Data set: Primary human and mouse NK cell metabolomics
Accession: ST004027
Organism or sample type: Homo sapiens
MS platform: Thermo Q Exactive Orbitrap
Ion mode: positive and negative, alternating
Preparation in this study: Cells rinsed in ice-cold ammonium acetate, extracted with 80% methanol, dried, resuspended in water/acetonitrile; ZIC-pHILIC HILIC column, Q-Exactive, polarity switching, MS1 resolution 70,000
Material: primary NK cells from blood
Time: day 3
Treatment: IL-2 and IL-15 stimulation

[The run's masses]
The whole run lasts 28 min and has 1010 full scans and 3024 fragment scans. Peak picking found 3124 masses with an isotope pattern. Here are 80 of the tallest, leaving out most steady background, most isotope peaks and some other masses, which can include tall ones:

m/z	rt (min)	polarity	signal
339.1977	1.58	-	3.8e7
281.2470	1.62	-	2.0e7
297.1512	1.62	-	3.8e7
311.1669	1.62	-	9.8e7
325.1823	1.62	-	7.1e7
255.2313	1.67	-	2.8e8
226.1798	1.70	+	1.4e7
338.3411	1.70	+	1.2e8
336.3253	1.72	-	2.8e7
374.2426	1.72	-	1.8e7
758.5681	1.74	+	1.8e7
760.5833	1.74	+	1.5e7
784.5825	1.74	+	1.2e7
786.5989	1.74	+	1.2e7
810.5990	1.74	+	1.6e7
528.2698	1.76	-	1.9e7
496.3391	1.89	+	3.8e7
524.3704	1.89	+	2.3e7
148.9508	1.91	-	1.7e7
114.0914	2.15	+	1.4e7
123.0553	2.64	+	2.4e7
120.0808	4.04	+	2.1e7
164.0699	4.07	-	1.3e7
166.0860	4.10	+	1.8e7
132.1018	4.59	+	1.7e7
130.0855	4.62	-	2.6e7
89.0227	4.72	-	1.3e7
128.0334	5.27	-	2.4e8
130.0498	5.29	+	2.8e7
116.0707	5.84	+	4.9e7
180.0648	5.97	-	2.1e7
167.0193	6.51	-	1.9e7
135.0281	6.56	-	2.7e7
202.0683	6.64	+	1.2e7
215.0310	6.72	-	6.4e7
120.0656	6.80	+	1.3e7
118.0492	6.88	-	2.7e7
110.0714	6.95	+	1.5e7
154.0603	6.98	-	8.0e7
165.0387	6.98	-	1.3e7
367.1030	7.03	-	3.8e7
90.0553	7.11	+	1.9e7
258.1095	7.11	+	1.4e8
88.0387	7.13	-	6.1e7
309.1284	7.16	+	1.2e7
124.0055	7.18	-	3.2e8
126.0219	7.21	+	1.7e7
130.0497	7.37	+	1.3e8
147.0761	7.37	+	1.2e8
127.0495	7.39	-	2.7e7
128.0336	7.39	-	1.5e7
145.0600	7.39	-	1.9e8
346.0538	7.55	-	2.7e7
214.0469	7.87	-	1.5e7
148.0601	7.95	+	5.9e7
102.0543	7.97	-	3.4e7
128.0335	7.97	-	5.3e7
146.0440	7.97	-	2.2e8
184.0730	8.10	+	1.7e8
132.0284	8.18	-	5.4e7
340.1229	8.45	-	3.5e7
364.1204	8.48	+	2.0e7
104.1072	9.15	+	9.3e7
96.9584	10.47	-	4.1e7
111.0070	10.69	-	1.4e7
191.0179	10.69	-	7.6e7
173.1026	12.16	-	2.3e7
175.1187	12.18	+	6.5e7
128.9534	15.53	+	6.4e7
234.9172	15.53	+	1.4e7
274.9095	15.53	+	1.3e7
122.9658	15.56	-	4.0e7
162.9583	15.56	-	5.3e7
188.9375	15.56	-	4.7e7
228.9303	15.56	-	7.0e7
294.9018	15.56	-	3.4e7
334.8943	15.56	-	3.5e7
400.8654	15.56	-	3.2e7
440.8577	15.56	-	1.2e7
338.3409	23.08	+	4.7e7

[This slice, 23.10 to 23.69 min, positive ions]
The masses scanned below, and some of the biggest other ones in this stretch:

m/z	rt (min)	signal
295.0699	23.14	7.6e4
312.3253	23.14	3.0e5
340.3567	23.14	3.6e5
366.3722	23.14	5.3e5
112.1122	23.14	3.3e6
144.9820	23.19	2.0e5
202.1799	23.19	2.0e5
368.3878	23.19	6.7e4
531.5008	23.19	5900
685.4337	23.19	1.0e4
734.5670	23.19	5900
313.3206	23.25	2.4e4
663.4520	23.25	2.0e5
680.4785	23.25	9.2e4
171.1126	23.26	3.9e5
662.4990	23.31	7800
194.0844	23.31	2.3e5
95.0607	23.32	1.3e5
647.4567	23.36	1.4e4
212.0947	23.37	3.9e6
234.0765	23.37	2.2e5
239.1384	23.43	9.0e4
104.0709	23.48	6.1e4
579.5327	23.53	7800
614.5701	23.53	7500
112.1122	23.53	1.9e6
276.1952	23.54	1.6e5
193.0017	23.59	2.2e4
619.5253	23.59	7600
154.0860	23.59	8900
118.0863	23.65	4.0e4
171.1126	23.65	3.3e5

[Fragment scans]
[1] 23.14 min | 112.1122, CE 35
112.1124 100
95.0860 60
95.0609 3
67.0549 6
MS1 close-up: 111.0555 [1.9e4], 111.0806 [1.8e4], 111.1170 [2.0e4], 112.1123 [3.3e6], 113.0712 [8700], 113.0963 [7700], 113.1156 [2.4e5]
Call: Ion formula C7H14N+; adduct and structure open. Confidence 1.00.
Peak formulas, by exact mass: 67.0549 = C5H7+ loss of C2H7N | 95.0860 = C7H11+ loss of NH3 | 112.1124 = C7H14N+ precursor

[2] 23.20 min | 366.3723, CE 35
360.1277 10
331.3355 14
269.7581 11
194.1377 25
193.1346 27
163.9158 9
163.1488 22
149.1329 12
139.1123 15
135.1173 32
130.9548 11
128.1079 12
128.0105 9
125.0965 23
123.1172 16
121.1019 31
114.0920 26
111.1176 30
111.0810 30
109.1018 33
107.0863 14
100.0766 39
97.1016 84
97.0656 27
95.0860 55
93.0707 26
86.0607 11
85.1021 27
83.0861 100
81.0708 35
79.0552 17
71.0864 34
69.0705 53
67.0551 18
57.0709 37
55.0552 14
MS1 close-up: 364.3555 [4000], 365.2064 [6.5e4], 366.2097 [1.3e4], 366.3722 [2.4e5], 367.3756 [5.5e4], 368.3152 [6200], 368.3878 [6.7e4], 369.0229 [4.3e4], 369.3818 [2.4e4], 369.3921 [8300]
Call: Ion C24H48NO+, likely [M+H]+ of C24H47NO; structure open. Confidence 0.93.
Peak formulas, by exact mass: 55.0552 = C4H7+ | 57.0709 = C4H9+ | 67.0551 = C5H7+ | 69.0705 = C5H9+ | 71.0864 = C5H11+ | 79.0552 = C6H7+ | 81.0708 = C6H9+ | 83.0861 = C6H11+ | 85.1021 = C6H13+ | 86.0607 = C4H8NO+ | 93.0707 = C7H9+ | 95.0860 = C7H11+ | 97.0656 = C6H9O+ | 97.1016 = C7H13+ | 100.0766 = C5H10NO+ | 107.0863 = C8H11+ | 109.1018 = C8H13+ | 111.0810 = C7H11O+ | 111.1176 = C8H15+ | 114.0920 = C6H12NO+ | 121.1019 = C9H13+ | 123.1172 = C9H15+ | 125.0965 = C8H13O+ | 128.1079 = C7H14NO+ | 135.1173 = C10H15+ | 139.1123 = C9H15O+ | 149.1329 = C11H17+ | 163.1488 = C12H19+ | 331.3355 = C24H43+ loss of H2O + NH3

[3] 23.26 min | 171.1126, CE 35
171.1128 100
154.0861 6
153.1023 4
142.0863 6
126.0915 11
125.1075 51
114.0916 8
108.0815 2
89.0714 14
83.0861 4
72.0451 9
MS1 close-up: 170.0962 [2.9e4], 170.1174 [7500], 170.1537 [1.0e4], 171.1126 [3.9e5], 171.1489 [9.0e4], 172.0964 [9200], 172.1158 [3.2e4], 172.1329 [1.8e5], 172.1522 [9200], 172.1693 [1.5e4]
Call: Ion formula C8H15N2O2+; adduct and structure open. Confidence 0.99.
Peak formulas, by exact mass: 72.0451 = C3H6NO+ loss of C5H9NO | 83.0861 = C6H11+ loss of C2H4N2O2 | 89.0714 = C3H9N2O+ loss of C5H6O | 114.0916 = C6H12NO+ loss of C2H3NO | 125.1075 = C7H13N2+ loss of CH2O2 | 126.0915 = C7H12NO+ loss of CH3NO | 142.0863 = C7H12NO2+ loss of CH3N | 153.1023 = C8H13N2O+ loss of H2O | 154.0861 = C8H12NO2+ loss of NH3 | 171.1128 = C8H15N2O2+ precursor

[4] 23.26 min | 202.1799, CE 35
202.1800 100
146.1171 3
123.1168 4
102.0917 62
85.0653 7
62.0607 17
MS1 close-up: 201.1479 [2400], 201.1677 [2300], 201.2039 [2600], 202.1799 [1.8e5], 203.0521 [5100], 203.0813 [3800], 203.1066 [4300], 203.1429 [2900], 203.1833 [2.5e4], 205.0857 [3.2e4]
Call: [M+H]+ of C11H23NO2, probably 4-Hydroxy-1-(2-hydroxyethyl)-2,2,6,6-tetramethylpiperidine, CC1(C)CC(O)CC(C)(C)N1CCO. Confidence 0.78. Likely class: Piperidines.
Peak formulas, by exact mass: 62.0607 = C2H8NO+ | 85.0653 = C5H9O+ | 102.0917 = C5H12NO+ | 123.1168 = C9H15+ | 146.1171 = C7H16NO2+ loss of C4H8 | 202.1800 = C11H24NO2+ precursor
Possible structures for C11H23NO2 [M+H]+ (probability): 4-Hydroxy-1-(2-hydroxyethyl)-2,2,6,6-tetramethylpiperidine, CC1(C)CC(O)CC(C)(C)N1CCO 78% | 1-(2-hydroxyethyl)-2,2,5,6-tetramethylpiperidin-4-ol, CC1C(O)CC(C)(C)N(CCO)C1C 4% | 1-(2-hydroxyethyl)-2,2,5,5-tetramethylpiperidin-4-ol, CC1(C)CN(CCO)C(C)(C)CC1O 4% | other 14%

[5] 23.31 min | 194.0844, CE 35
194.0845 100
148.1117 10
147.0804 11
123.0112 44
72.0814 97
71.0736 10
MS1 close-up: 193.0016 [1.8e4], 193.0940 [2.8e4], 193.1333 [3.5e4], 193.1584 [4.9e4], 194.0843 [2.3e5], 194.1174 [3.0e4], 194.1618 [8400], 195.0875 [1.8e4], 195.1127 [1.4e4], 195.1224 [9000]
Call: Tentative composition C7H16NO3S+. Confidence 0.77.
Peak formulas, by exact mass: 72.0814 = C4H10N+ | 123.0112 = C3H7O3S+ loss of C4H9N | 194.0845 = C7H16NO3S+ precursor

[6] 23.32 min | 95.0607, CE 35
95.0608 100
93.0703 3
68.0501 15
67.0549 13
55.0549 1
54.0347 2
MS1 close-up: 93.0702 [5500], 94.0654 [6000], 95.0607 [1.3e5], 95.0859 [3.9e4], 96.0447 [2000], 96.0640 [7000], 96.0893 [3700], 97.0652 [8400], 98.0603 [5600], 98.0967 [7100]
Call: Ion C5H7N2+, likely [M+H]+ of C5H6N2; structure open. Confidence 0.93.
Peak formulas, by exact mass: 54.0347 = C3H4N+ loss of C2H3N | 55.0549 = C4H7+ loss of CN2 | 68.0501 = C4H6N+ loss of HCN | 95.0608 = C5H7N2+ precursor
Possible structures for C5H6N2 [M+H]+ (probability): 2-methylpyrazine, Cc1cnccn1 21% | other 79%

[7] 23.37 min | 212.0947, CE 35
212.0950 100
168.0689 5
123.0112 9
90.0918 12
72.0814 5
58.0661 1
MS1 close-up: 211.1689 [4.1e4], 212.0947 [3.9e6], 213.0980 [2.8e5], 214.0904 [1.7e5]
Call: Ion formula C7H18NO4S+; adduct and structure open. Confidence 1.00.
Peak formulas, by exact mass: 58.0661 = C3H8N+ | 72.0814 = C4H10N+ | 90.0918 = C4H12NO+ | 123.0112 = C3H7O3S+ loss of C4H11NO | 168.0689 = C5H14NO3S+ loss of C2H4O | 212.0950 = C7H18NO4S+ precursor

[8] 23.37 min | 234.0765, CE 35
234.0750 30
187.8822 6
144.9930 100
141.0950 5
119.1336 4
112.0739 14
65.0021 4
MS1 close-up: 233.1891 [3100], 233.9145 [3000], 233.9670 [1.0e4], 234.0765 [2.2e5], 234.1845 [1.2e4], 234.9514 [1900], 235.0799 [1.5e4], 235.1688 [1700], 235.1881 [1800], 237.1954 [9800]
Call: Ion C7H17NNaO4S+, likely [M+Na]+ of C7H17NO4S; structure open. Confidence 0.87.
Peak formulas, by exact mass: 112.0739 = C4H11NNaO+ | 144.9930 = C3H6NaO3S+ loss of C4H11NO
Possible structures for C7H17NO4S [M+Na]+ (probability): C[N+](C)(CCO)CCCS(=O)(=O)[O-] 32% | other 68%

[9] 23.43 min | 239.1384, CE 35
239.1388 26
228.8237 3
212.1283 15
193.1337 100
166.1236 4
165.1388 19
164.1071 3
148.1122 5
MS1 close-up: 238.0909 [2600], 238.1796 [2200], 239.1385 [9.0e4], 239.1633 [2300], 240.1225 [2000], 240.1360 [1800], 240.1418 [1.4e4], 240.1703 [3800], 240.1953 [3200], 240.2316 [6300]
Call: Ion formula C12H19N2O3+; adduct and structure open. Confidence 0.98.
Peak formulas, by exact mass: 148.1122 = C10H14N+ loss of C2H5NO3 | 165.1388 = C10H17N2+ loss of C2H2O3 | 193.1337 = C11H17N2O+ loss of CH2O2 | 212.1283 = C11H18NO3+ loss of HCN | 239.1388 = C12H19N2O3+ precursor
Possible structures for C12H18N2O3 [M+H]+ (probability): O=C(O)C1C2CNCC(C2)C2CCCC(=O)N21 4% | 2-amino-6-(2-formyl-5-methylpyrrol-1-yl)hexanoic acid, Cc1ccc(C=O)n1CCCCC(N)C(=O)O (in silico) 4% | O=C(O)C1CC2(CN1)CC1(CCCC1)NC2=O 3% | other 89%

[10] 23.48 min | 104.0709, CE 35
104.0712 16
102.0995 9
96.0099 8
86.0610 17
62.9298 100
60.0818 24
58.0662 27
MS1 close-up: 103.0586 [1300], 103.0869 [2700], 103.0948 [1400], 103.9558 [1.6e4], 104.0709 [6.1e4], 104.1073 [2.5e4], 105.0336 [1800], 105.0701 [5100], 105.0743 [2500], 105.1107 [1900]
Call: Ion C4H10NO2+, likely [M+H]+ of C4H9NO2; structure open.

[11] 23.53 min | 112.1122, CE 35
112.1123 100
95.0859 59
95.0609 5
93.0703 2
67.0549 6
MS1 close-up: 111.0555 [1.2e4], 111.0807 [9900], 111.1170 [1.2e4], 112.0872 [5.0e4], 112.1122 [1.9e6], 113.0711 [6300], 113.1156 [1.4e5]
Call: Ion formula C7H14N+; adduct and structure open. Confidence 1.00.
Peak formulas, by exact mass: 67.0549 = C5H7+ loss of C2H7N | 95.0859 = C7H11+ loss of NH3 | 112.1123 = C7H14N+ precursor

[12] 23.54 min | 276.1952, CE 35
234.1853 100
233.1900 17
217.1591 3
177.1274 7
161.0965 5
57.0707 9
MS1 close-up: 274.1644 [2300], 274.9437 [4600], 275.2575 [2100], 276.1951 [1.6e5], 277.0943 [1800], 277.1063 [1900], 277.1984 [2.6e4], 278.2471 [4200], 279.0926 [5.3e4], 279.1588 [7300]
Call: Ion formula C17H26NO2+; adduct and structure open. Confidence 0.99.
Peak formulas, by exact mass: 57.0707 = C4H9+ | 161.0965 = C11H13O+ | 177.1274 = C12H17O+ loss of C5H9NO | 233.1900 = C16H25O+ loss of HNCO | 234.1853 = C15H24NO+ loss of C2H2O

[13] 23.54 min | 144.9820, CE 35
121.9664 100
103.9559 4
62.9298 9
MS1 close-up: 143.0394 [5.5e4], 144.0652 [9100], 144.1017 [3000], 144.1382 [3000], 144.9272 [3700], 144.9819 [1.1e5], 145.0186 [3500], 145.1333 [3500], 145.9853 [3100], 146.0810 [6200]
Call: Likely inorganic or metal-containing ion. Confidence 0.80.

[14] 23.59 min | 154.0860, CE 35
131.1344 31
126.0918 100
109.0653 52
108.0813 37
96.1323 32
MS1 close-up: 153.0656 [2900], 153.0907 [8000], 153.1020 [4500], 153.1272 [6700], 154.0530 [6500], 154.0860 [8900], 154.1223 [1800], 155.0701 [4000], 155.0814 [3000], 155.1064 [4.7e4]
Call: Ion formula C8H12NO2+; adduct and structure open. Confidence 0.99.
Peak formulas, by exact mass: 108.0813 = C7H10N+ loss of CH2O2 | 109.0653 = C7H9O+ loss of CH3NO | 126.0918 = C7H12NO+ loss of CO
Possible structures for C8H11NO2 [M+H]+ (probability): 3a,4,5,6,7,7a-hexahydroisoindole-1,3-dione, O=C1NC(=O)C2CCCCC12 12% | 5-oxo-1,2,3,6,7,8-hexahydropyrrolizine-1-carbaldehyde, O=CC1CCN2C(=O)CCC12 3% | other 85%

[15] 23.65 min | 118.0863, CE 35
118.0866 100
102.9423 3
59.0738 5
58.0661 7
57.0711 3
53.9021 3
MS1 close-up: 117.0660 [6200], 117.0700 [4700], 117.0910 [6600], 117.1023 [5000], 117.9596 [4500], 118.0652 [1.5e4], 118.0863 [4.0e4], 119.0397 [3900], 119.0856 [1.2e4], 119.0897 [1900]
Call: Ion formula C5H12NO2+; adduct and structure open. Confidence 0.92.
Peak formulas, by exact mass: 57.0711 = C4H9+ loss of CH3NO2 | 58.0661 = C3H8N+ loss of C2H4O2 | 118.0866 = C5H12NO2+ precursor

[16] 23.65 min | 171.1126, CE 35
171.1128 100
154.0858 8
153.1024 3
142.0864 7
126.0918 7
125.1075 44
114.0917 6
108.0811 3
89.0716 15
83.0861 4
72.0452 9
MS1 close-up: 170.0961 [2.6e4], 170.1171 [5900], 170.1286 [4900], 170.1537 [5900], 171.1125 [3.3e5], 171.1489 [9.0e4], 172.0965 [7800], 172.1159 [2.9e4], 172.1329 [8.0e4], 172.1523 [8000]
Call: Ion formula C8H15N2O2+; adduct and structure open. Confidence 0.99.
Peak formulas, by exact mass: 72.0452 = C3H6NO+ loss of C5H9NO | 83.0861 = C6H11+ loss of C2H4N2O2 | 89.0716 = C3H9N2O+ loss of C5H6O | 108.0811 = C7H10N+ loss of CH5NO2 | 114.0917 = C6H12NO+ loss of C2H3NO | 125.1075 = C7H13N2+ loss of CH2O2 | 126.0918 = C7H12NO+ loss of CH3NO | 142.0864 = C7H12NO2+ loss of CH3N | 153.1024 = C8H13N2O+ loss of H2O | 154.0858 = C8H12NO2+ loss of NH3 | 171.1128 = C8H15N2O2+ precursor

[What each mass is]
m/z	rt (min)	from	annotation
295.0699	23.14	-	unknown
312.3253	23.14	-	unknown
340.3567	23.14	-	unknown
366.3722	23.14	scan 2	probably C24H47NO [M+H]+
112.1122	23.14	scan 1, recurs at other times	C7H14N+ (perhaps background, or a peak's tail)
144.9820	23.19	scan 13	probably an inorganic or metal-containing ion
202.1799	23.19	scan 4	likely 4-Hydroxy-1-(2-hydroxyethyl)-2,2,6,6-tetramethylpiperidine, C11H23NO2 [M+H]+, usually a lab contaminant
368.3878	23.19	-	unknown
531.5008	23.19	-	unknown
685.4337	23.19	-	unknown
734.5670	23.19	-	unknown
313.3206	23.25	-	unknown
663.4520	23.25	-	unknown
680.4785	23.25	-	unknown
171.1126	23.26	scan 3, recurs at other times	C8H15N2O2+ (perhaps background, or a peak's tail)
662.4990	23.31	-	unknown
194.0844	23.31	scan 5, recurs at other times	tentatively C7H16NO3S+ (perhaps background, or a peak's tail)
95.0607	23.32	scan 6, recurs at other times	probably C5H6N2 [M+H]+ (perhaps background, or a peak's tail)
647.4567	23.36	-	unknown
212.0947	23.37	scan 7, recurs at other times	C7H18NO4S+ (perhaps background, or a peak's tail)
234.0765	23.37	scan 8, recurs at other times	probably C7H17NO4S [M+Na]+ (perhaps background, or a peak's tail)
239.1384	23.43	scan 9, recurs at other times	C12H19N2O3+ (perhaps background, or a peak's tail)
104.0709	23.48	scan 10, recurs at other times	probably C4H9NO2 [M+H]+ (perhaps background, or a peak's tail)
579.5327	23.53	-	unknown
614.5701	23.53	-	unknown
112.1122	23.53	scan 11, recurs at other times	C7H14N+ (perhaps background, or a peak's tail)
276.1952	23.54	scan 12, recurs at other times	C17H26NO2+ (perhaps background, or a peak's tail)
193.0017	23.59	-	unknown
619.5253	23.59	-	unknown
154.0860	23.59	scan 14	C8H12NO2+
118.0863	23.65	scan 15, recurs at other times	C5H12NO2+ (perhaps background, or a peak's tail)
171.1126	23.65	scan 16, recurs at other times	C8H15N2O2+ (perhaps background, or a peak's tail)